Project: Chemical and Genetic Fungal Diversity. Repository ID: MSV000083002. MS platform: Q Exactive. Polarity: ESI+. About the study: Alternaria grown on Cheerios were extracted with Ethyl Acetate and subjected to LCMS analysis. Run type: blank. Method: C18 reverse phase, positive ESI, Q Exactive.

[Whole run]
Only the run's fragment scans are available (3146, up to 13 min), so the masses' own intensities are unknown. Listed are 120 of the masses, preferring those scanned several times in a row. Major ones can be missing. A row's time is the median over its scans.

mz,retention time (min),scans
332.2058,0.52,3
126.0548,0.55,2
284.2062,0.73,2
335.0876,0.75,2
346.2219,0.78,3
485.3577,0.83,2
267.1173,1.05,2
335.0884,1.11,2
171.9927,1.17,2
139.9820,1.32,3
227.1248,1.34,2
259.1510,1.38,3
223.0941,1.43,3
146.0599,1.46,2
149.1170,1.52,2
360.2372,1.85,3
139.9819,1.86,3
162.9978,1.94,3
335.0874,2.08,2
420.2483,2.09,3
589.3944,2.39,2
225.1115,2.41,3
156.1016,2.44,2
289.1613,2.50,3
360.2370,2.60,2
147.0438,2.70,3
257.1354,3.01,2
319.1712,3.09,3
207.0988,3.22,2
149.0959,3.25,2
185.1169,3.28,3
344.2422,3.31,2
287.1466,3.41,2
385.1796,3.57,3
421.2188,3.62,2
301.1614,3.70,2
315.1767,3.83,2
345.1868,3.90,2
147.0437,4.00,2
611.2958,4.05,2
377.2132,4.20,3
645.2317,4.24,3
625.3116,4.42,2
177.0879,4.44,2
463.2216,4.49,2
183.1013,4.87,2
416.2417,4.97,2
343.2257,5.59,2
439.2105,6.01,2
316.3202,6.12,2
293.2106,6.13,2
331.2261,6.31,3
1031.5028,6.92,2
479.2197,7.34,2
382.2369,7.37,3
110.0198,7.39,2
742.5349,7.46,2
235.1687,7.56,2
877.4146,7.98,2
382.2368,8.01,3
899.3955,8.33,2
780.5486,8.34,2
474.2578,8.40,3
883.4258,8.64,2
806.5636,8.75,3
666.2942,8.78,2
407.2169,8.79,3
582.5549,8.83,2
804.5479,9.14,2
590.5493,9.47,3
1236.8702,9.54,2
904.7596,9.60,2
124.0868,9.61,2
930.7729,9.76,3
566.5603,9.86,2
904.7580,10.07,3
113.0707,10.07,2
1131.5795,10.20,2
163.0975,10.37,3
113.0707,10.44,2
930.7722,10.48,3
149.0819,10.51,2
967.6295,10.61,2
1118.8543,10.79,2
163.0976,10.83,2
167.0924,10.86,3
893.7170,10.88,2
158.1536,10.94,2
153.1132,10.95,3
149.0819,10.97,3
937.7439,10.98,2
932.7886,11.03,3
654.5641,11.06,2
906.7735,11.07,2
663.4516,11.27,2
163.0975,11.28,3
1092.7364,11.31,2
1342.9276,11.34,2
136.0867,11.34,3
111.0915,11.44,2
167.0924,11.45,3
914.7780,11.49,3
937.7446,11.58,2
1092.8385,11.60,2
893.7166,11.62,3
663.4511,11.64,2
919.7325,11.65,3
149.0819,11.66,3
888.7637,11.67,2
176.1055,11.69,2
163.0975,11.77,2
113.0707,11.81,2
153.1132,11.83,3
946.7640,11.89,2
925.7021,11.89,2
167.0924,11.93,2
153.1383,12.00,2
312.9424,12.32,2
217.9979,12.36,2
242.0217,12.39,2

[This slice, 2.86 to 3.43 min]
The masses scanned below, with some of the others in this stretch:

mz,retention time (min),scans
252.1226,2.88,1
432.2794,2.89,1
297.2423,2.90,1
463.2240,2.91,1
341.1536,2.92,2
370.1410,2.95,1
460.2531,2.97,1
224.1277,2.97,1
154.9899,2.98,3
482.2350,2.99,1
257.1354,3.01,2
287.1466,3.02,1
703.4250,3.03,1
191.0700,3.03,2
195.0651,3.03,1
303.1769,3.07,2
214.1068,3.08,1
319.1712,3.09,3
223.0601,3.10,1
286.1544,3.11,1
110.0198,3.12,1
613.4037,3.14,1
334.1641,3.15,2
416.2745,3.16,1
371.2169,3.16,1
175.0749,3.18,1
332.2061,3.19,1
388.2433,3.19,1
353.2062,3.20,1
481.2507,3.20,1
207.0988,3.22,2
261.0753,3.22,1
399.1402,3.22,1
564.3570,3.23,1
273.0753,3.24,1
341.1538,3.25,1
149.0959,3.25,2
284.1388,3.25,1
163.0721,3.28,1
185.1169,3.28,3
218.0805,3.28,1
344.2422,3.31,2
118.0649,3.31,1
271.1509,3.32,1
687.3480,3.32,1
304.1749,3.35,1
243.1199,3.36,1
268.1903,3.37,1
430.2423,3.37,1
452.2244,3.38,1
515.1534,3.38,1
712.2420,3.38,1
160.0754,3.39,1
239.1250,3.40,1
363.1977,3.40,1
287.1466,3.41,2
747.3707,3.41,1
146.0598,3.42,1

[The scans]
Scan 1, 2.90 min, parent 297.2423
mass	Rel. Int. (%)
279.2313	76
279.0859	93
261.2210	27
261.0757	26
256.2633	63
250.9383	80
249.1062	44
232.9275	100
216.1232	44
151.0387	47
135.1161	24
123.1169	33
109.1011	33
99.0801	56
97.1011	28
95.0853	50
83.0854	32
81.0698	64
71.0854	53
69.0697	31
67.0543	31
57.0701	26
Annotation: Mass differences fit H2O to 279.2313, 2 H2O to 261.2210. Fragments with one fitting formula: 135.1161 C10H15+, 123.1169 C9H15+, 109.1011 C8H13+, 99.0801 C6H11O+, 97.1011 C7H13+, 95.0853 C7H11+, 83.0854 C6H11+, 81.0698 C6H9+, 71.0854 C5H11+, 69.0697 C5H9+, 67.0543 C5H7+, 57.0701 C4H9+.

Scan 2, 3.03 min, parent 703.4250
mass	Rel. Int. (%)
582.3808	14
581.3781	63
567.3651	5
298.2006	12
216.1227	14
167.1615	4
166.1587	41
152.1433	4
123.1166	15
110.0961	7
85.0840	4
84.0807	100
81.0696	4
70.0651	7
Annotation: Fragments with one fitting formula: 166.1587 C11H20N+, 123.1166 C9H15+, 110.0961 C7H12N+, 84.0807 C5H10N+, 70.0651 C4H8N+. Often a marker: 84.0807 (lysine or pipecolate immonium); isomers are possible.

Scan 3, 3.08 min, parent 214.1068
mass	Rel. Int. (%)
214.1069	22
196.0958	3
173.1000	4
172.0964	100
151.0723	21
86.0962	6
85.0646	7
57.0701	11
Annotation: Ion C10H16NO4+, likely [M+H]+ of C10H15NO4; structure open.
Peak formulas, by exact mass:
57.0701: C4H9+ (C6H7NO4 lost)
85.0646: C5H9O+ (C5H7NO3 lost)
86.0962: C5H12N+ (C5H4O4 lost)
172.0964: C8H14NO3+ (C2H2O lost)
214.1069: C10H16NO4+ precursor

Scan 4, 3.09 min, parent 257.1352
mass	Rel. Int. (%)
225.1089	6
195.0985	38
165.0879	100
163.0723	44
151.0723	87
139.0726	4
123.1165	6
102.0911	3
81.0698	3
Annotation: Tentative composition C9H17N6O3+.
Possible structures for C9H16N6O3 [M+H]+ (probability):
COCNc1nc(NCC=O)nc(NCOC)n1, p=11%
N-[4,6-bis(methoxymethylamino)-1,3,5-triazin-2-yl]acetamide, COCNc1nc(NCOC)nc(NC(C)=O)n1, p=5%
none of these, p=84%
Peak formulas, by exact mass:
163.0723: C6H7N6+
165.0879: C6H9N6+ (C3H8O3 lost)
195.0985: C7H11N6O+ (C2H6O2 lost)
225.1089: C8H13N6O2+ (CH4O lost)

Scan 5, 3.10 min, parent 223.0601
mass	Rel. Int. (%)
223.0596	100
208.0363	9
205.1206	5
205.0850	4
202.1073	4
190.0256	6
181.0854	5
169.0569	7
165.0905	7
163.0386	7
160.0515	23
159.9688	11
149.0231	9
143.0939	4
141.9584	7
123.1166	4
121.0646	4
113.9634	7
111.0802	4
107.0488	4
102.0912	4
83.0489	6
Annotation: Tentative composition C11H11O5+.

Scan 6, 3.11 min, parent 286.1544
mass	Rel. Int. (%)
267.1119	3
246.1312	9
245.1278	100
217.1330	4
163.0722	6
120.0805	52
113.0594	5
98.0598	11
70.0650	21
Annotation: Tentative composition C16H20N3O2+.
Peak formulas, by exact mass:
70.0650: C4H8N+
98.0598: C5H8NO+ (C11H12N2O lost)
113.0594: C6H9O2+ (C10H11N3 lost)
120.0805: C8H10N+ (C8H10N2O2 lost)
217.1330: C13H17N2O+ (C3H3NO lost)
245.1278: C14H17N2O2+ (C2H3N lost)

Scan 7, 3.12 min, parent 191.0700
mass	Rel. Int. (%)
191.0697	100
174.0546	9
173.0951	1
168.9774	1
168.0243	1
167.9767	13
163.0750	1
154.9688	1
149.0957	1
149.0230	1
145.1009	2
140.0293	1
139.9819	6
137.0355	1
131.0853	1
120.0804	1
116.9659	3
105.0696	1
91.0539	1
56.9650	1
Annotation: Tentative composition C11H11O3+. A better scan would help confirm this.

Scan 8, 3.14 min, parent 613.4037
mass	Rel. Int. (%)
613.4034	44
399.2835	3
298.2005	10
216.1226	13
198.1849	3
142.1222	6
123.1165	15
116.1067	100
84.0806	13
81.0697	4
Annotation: Ion C32H57N2O9+, likely [M+H]+ of C32H56N2O9; structure open.
Peak formulas, by exact mass:
81.0697: C6H9+
84.0806: C5H10N+
116.1067: C6H14NO+
123.1165: C9H15+
142.1222: C8H16NO+
216.1226: C10H18NO4+
298.2005: C16H28NO4+
613.4034: C32H57N2O9+ precursor

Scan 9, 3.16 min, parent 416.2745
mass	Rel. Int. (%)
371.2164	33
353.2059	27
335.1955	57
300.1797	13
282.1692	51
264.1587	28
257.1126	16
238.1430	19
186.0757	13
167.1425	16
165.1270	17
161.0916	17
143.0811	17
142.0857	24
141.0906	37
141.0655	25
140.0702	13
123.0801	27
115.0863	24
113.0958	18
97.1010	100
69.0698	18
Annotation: Ranked ion formulas (unconfirmed): C20H38N3O6+, score 0.54. The first would be C20H37N3O6 as [M+H]+. If C20H38N3O6+: assigned ions: 371.2164 C18H31N2O6+, 353.2059 C18H29N2O5+, 335.1955 C18H27N2O4+, 300.1797 C15H26NO5+, 282.1692 C15H24NO4+, 257.1126 C11H17N2O5+, 238.1430 C13H20NO3+, 186.0757 C8H12NO4+, 167.1425 C11H19O+, 165.1270 C11H17O+, 161.0916 C6H13N2O3+, 143.0811 C6H11N2O2+, 142.0857 C7H12NO2+, 141.0906 C8H13O2+, 141.0655 C6H9N2O2+, 140.0702 C7H10NO2+, 123.0801 C8H11O+, 115.0863 C5H11N2O+, 113.0958 C7H13O+, 97.1010 C7H13+, 69.0698 C5H9+. Mass differences fit C2H7N to 371.2164.

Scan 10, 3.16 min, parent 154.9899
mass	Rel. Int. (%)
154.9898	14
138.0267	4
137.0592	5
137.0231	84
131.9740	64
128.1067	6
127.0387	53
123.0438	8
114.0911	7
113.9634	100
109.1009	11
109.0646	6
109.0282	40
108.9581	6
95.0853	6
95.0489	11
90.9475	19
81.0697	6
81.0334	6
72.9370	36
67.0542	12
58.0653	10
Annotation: Reads as iron adduct ion (FeC4H7N2O+).

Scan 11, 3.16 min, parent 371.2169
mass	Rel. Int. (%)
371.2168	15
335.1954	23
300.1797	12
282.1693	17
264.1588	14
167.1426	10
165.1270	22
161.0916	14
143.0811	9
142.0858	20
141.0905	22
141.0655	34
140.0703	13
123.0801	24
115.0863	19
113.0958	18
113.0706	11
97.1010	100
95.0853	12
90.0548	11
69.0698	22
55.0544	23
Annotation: Tentative composition C18H31N2O6+. This ion alone may not settle the call.
Peak formulas, by exact mass:
55.0544: C4H7+
69.0698: C5H9+
90.0548: C3H8NO2+
95.0853: C7H11+
97.1010: C7H13+
113.0706: C5H9N2O+
113.0958: C7H13O+
115.0863: C5H11N2O+
123.0801: C8H11O+
140.0703: C7H10NO2+
141.0655: C6H9N2O2+
141.0905: C8H13O2+
142.0858: C7H12NO2+
143.0811: C6H11N2O2+
161.0916: C6H13N2O3+
165.1270: C11H17O+
167.1426: C11H19O+
264.1588: C15H22NO3+ (C3H9NO3 lost)
282.1693: C15H24NO4+ (C3H7NO2 lost)
300.1797: C15H26NO5+ (C3H5NO lost)
335.1954: C18H27N2O4+ (2 H2O lost)
371.2168: C18H31N2O6+ precursor

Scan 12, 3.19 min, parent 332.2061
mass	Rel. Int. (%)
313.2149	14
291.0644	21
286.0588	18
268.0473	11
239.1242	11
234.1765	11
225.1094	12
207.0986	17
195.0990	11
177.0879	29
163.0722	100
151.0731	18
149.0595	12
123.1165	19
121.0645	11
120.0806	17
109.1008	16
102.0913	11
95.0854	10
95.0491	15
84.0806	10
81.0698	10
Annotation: Tentative composition C16H30NO6+. A better scan would help confirm this. Much of the strong signal is not assigned to this ion.

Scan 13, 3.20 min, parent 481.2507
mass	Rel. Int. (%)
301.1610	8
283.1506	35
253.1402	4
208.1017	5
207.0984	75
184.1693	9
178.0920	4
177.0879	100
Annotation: Tentative composition C22H38N2NaO8+. This ion alone may not settle the call.
Peak formulas, by exact mass:
177.0879: C9H14NaO2+
184.1693: C11H22NO+
207.0984: C10H16NaO3+
253.1402: C12H22NaO4+
283.1506: C13H24NaO5+ (C9H14N2O3 lost)
301.1610: C13H26NaO6+ (C9H12N2O2 lost)

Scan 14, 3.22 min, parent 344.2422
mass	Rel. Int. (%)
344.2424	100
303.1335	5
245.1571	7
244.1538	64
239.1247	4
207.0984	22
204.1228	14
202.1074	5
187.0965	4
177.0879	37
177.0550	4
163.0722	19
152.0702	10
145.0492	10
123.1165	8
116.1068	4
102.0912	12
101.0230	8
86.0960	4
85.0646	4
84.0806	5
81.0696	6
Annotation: Ion formula C18H34NO5+; adduct and structure open. A better scan would help confirm this.
Peak formulas, by exact mass:
81.0696: C6H9+
84.0806: C5H10N+
85.0646: C5H9O+
86.0960: C5H12N+
101.0230: C4H5O3+
102.0912: C5H12NO+
116.1068: C6H14NO+
123.1165: C9H15+
145.0492: C6H9O4+ (C12H25NO lost)
152.0702: C8H10NO2+
177.0550: C10H9O3+
187.0965: C9H15O4+ (C9H19NO lost)
202.1074: C9H16NO4+ (C9H18O lost)
204.1228: C9H18NO4+ (C9H16O lost)
244.1538: C12H22NO4+ (C6H12O lost)
344.2424: C18H34NO5+ precursor

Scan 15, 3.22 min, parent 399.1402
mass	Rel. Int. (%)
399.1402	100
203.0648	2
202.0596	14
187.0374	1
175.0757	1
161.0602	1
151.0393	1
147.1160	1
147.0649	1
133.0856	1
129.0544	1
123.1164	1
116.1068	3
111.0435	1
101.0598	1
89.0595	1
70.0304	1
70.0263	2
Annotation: Tentatively COc1cc(C(O)C(CO)Oc2ccc(C=CCO)cc2OC)ccc1O or a related isomer (C20H24O7, [M+Na]+).
Possible structures for C20H24O7 [M+Na]+ (probability):
COc1cc(C(O)C(CO)Oc2ccc(C=CCO)cc2OC)ccc1O, p=40%
none of these, p=60%
Peak formulas, by exact mass:
89.0595: C4H9O2+
101.0598: C5H9O2+
123.1164: C9H15+
129.0544: C6H9O3+
133.0856: C6H13O3+
147.0649: C6H11O4+
147.1160: C11H15+
151.0393: C8H7O3+
161.0602: C10H9O2+
202.0596: C10H11NaO3+•
399.1402: C20H24NaO7+ precursor

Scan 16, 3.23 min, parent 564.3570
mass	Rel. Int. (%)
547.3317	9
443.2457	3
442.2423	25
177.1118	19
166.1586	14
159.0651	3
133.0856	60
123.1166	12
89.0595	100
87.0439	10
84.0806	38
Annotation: Ion formula C24H54NO13+; adduct and structure open. Class: Organooxygen compounds.
Peak formulas, by exact mass:
87.0439: C4H7O2+
89.0595: C4H9O2+
123.1166: C9H15+
133.0856: C6H13O3+
166.1586: C11H20N+
177.1118: C8H17O4+
547.3317: C24H51O13+ (NH3 lost)

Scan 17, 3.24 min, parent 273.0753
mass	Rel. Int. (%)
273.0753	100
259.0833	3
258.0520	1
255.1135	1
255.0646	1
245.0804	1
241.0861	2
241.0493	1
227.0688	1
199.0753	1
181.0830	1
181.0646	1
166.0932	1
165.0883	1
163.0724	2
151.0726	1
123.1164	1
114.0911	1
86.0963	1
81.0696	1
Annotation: Mass differences fit H2O to 255.0646, CO to 245.0804, CH4O to 241.0493, C2H2O3 to 199.0753. Fragments with one fitting formula: 114.0911 C6H12NO+, 86.0963 C5H12N+. Often a marker: 86.0963 (leucine or isoleucine immonium); isomers are possible.

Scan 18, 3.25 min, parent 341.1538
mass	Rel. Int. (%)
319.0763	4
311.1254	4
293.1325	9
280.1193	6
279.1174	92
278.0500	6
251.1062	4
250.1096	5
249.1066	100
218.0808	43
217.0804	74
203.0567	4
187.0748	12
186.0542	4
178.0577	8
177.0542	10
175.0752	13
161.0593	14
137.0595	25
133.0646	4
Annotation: Ion C11H22N6NaO5+, likely [M+Na]+ of C11H22N6O5; structure open. A better scan would help confirm this.
Possible structures for C11H22N6O5 [M+Na]+ (probability):
COCNc1nc(N(CO)COC)nc(N(CO)COC)n1, p=15%
COCN(CO)c1nc(NCO)nc(N(COC)COC)n1, p=13%
none of these, p=72%
Peak formulas, by exact mass:
178.0577: C6H9N3NaO2+ (C5H13N3O3 lost)
217.0804: C6H11N5O4+•
249.1066: C8H14N6NaO2+ (C3H8O3 lost)
279.1174: C9H16N6NaO3+ (C2H6O2 lost)
293.1325: C10H18N6NaO3+ (CH4O2 lost)

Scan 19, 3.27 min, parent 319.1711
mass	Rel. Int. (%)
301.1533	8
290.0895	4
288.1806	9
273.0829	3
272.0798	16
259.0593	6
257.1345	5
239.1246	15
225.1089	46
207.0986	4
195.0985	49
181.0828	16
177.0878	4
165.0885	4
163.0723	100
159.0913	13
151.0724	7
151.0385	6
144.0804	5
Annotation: Tentatively COCN(CO)c1nc(NCO)nc(N(COC)COC)n1 or a related isomer (C11H22N6O5, [M+H]+).
Possible structures for C11H22N6O5 [M+H]+ (probability):
COCN(CO)c1nc(NCO)nc(N(COC)COC)n1, p=30%
COCNc1nc(N(CO)COC)nc(N(CO)COC)n1, p=24%
none of these, p=46%
Peak formulas, by exact mass:
163.0723: C6H7N6+
165.0885: C6H9N6+
225.1089: C8H13N6O2+
239.1246: C9H15N6O2+
257.1345: C9H17N6O3+ (C2H6O2 lost)

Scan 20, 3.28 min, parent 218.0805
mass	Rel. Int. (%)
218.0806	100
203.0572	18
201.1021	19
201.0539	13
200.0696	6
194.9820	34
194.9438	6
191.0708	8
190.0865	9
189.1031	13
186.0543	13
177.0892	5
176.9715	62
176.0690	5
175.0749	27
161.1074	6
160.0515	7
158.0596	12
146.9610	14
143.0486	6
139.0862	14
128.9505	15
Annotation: Ion formula C12H12NO3+; adduct and structure open. A better scan would help confirm this.

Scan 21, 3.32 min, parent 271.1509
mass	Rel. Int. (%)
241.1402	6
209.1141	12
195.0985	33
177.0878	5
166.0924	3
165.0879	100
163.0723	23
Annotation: Ion formula C12H24NaO5+; adduct and structure open. This ion alone may not settle the call.
Peak formulas, by exact mass:
165.0879: C8H14NaO2+ (C4H10O3 lost)
195.0985: C9H16NaO3+ (C3H8O2 lost)
209.1141: C10H18NaO3+ (C2H6O2 lost)
241.1402: C11H22NaO4+ (CH2O lost)

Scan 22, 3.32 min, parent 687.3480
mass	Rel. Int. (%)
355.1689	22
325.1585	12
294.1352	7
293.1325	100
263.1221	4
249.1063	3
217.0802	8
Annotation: Ion C24H48N12NaO10+, likely [2M+Na]+ of C12H24N6O5; structure open. This ion alone may not settle the call.
Peak formulas, by exact mass:
217.0802: C7H10N6NaO+
263.1221: C9H16N6NaO2+
355.1689: C12H24N6NaO5+

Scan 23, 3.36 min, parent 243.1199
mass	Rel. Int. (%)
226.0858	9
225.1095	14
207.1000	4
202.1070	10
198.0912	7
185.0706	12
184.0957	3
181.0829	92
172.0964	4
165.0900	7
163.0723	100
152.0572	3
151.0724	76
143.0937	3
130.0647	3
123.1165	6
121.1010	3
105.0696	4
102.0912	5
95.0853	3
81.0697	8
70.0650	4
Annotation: Ranked ion formulas (unconfirmed): C10H20NaO5+, score 0.11. Mass differences fit H2O to 225.1095. Fragments with one fitting formula: 102.0912 C5H12NO+, 81.0697 C6H9+.

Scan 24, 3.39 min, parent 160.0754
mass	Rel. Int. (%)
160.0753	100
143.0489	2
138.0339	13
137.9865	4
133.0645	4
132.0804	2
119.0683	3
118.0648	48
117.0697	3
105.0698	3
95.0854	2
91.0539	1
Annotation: Ion C10H10NO+, likely [M+H]+ of C10H9NO; structure open.
Possible structures for C10H9NO [M+H]+ (probability):
3-oxo-2-phenylbutanenitrile, CC(=O)C(C#N)c1ccccc1, p=44%
none of these, p=56%
Peak formulas, by exact mass:
105.0698: C8H9+ (C2HNO lost)
117.0697: C9H9+ (HNCO lost)
118.0648: C8H8N+ (C2H2O lost)
133.0645: C9H9O+ (HCN lost)
160.0753: C10H10NO+ precursor

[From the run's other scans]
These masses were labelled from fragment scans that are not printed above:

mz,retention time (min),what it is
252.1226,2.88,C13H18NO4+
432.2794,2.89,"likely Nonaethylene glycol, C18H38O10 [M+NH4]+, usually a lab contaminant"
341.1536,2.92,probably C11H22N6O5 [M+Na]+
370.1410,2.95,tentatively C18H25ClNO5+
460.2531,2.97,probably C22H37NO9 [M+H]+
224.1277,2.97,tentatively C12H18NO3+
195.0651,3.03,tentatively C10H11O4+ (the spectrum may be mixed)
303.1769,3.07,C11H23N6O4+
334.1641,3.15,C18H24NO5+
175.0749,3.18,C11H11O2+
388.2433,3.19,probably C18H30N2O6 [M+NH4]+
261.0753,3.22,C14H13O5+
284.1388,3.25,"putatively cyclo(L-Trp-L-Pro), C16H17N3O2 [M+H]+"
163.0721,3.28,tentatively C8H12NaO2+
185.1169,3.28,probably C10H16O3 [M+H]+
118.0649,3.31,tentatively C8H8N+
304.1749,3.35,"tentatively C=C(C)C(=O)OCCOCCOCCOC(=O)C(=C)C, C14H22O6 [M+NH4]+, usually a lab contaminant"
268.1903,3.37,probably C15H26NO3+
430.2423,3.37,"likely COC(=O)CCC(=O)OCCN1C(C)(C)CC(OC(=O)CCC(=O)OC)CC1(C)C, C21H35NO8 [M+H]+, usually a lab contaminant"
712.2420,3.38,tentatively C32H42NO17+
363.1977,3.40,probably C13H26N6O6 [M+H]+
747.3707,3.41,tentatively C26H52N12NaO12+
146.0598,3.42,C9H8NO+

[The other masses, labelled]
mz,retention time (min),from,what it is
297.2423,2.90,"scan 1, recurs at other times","unassigned (perhaps background, or a peak's tail)"
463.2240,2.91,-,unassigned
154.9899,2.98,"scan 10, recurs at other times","probably an iron adduct ion (perhaps background, or a peak's tail)"
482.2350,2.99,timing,probably [M+Na]+ of the molecule that gives 460.2531 (C22H37NO9)
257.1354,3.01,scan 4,tentatively C9H17N6O3+
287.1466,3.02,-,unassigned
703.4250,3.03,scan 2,unassigned
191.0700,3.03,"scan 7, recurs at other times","tentatively C11H11O3+ (perhaps background, or a peak's tail)"
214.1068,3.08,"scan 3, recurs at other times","probably C10H15NO4 [M+H]+ (perhaps background, or a peak's tail)"
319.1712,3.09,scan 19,"tentatively COCN(CO)c1nc(NCO)nc(N(COC)COC)n1 or an isomer, C11H22N6O5 [M+H]+, usually a lab contaminant"
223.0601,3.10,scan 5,tentatively C11H11O5+
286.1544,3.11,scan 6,tentatively C16H20N3O2+
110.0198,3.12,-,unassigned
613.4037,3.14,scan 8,probably C32H56N2O9 [M+H]+
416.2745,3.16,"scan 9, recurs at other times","unassigned (perhaps background, or a peak's tail)"
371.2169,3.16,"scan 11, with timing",probably [M+H]+ of the molecule that gives 388.2433 (C18H30N2O6)
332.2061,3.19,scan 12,tentatively C16H30NO6+ (the spectrum may be mixed)
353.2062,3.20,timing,probably [M+H-H2O]+ of the molecule that gives 388.2433 (C18H30N2O6)
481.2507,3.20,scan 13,tentatively C22H38N2NaO8+
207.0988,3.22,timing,probably [M+Na]+ of the molecule that gives 185.1169 (C10H16O3)
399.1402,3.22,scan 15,"tentatively COc1cc(C(O)C(CO)Oc2ccc(C=CCO)cc2OC)ccc1O or an isomer, C20H24O7 [M+Na]+"
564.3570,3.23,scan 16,C24H54NO13+
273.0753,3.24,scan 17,unassigned
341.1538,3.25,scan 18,probably C11H22N6O5 [M+Na]+
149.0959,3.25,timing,probably [M+H-2H2O]+ of the molecule that gives 185.1169 (C10H16O3)
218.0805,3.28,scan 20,probably C12H12NO3+
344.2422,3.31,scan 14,probably C18H34NO5+
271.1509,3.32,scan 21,probably C12H24NaO5+
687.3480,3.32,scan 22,probably C12H24N6O5 [2M+Na]+
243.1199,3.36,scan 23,unassigned
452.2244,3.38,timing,"probably [M+Na]+ of the molecule that gives 430.2423 (C21H35NO8), usually a lab contaminant"
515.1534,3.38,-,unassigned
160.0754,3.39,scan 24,probably C10H9NO [M+H]+
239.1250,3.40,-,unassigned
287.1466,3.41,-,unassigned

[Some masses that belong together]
- At 2.97 min, 2 masses probably come from one molecule, C22H37NO9: 460.2531 [M+H]+ and 482.2350 [M+Na]+.
- At 3.19 min, 3 masses probably come from one molecule, C18H30N2O6: 388.2433 [M+NH4]+, 371.2169 [M+H]+ and 353.2062 [M+H-H2O]+.
- At 3.28 min, 3 masses probably come from one molecule, C10H16O3: 185.1169 [M+H]+, 207.0988 [M+Na]+ and 149.0959 [M+H-2H2O]+.
- At 3.37 min, 2 masses probably come from one molecule, likely COC(=O)CCC(=O)OCCN1C(C)(C)CC(OC(=O)CCC(=O)OC)CC1(C)C (C21H35NO8), usually a lab contaminant: 430.2423 [M+H]+ and 452.2244 [M+Na]+.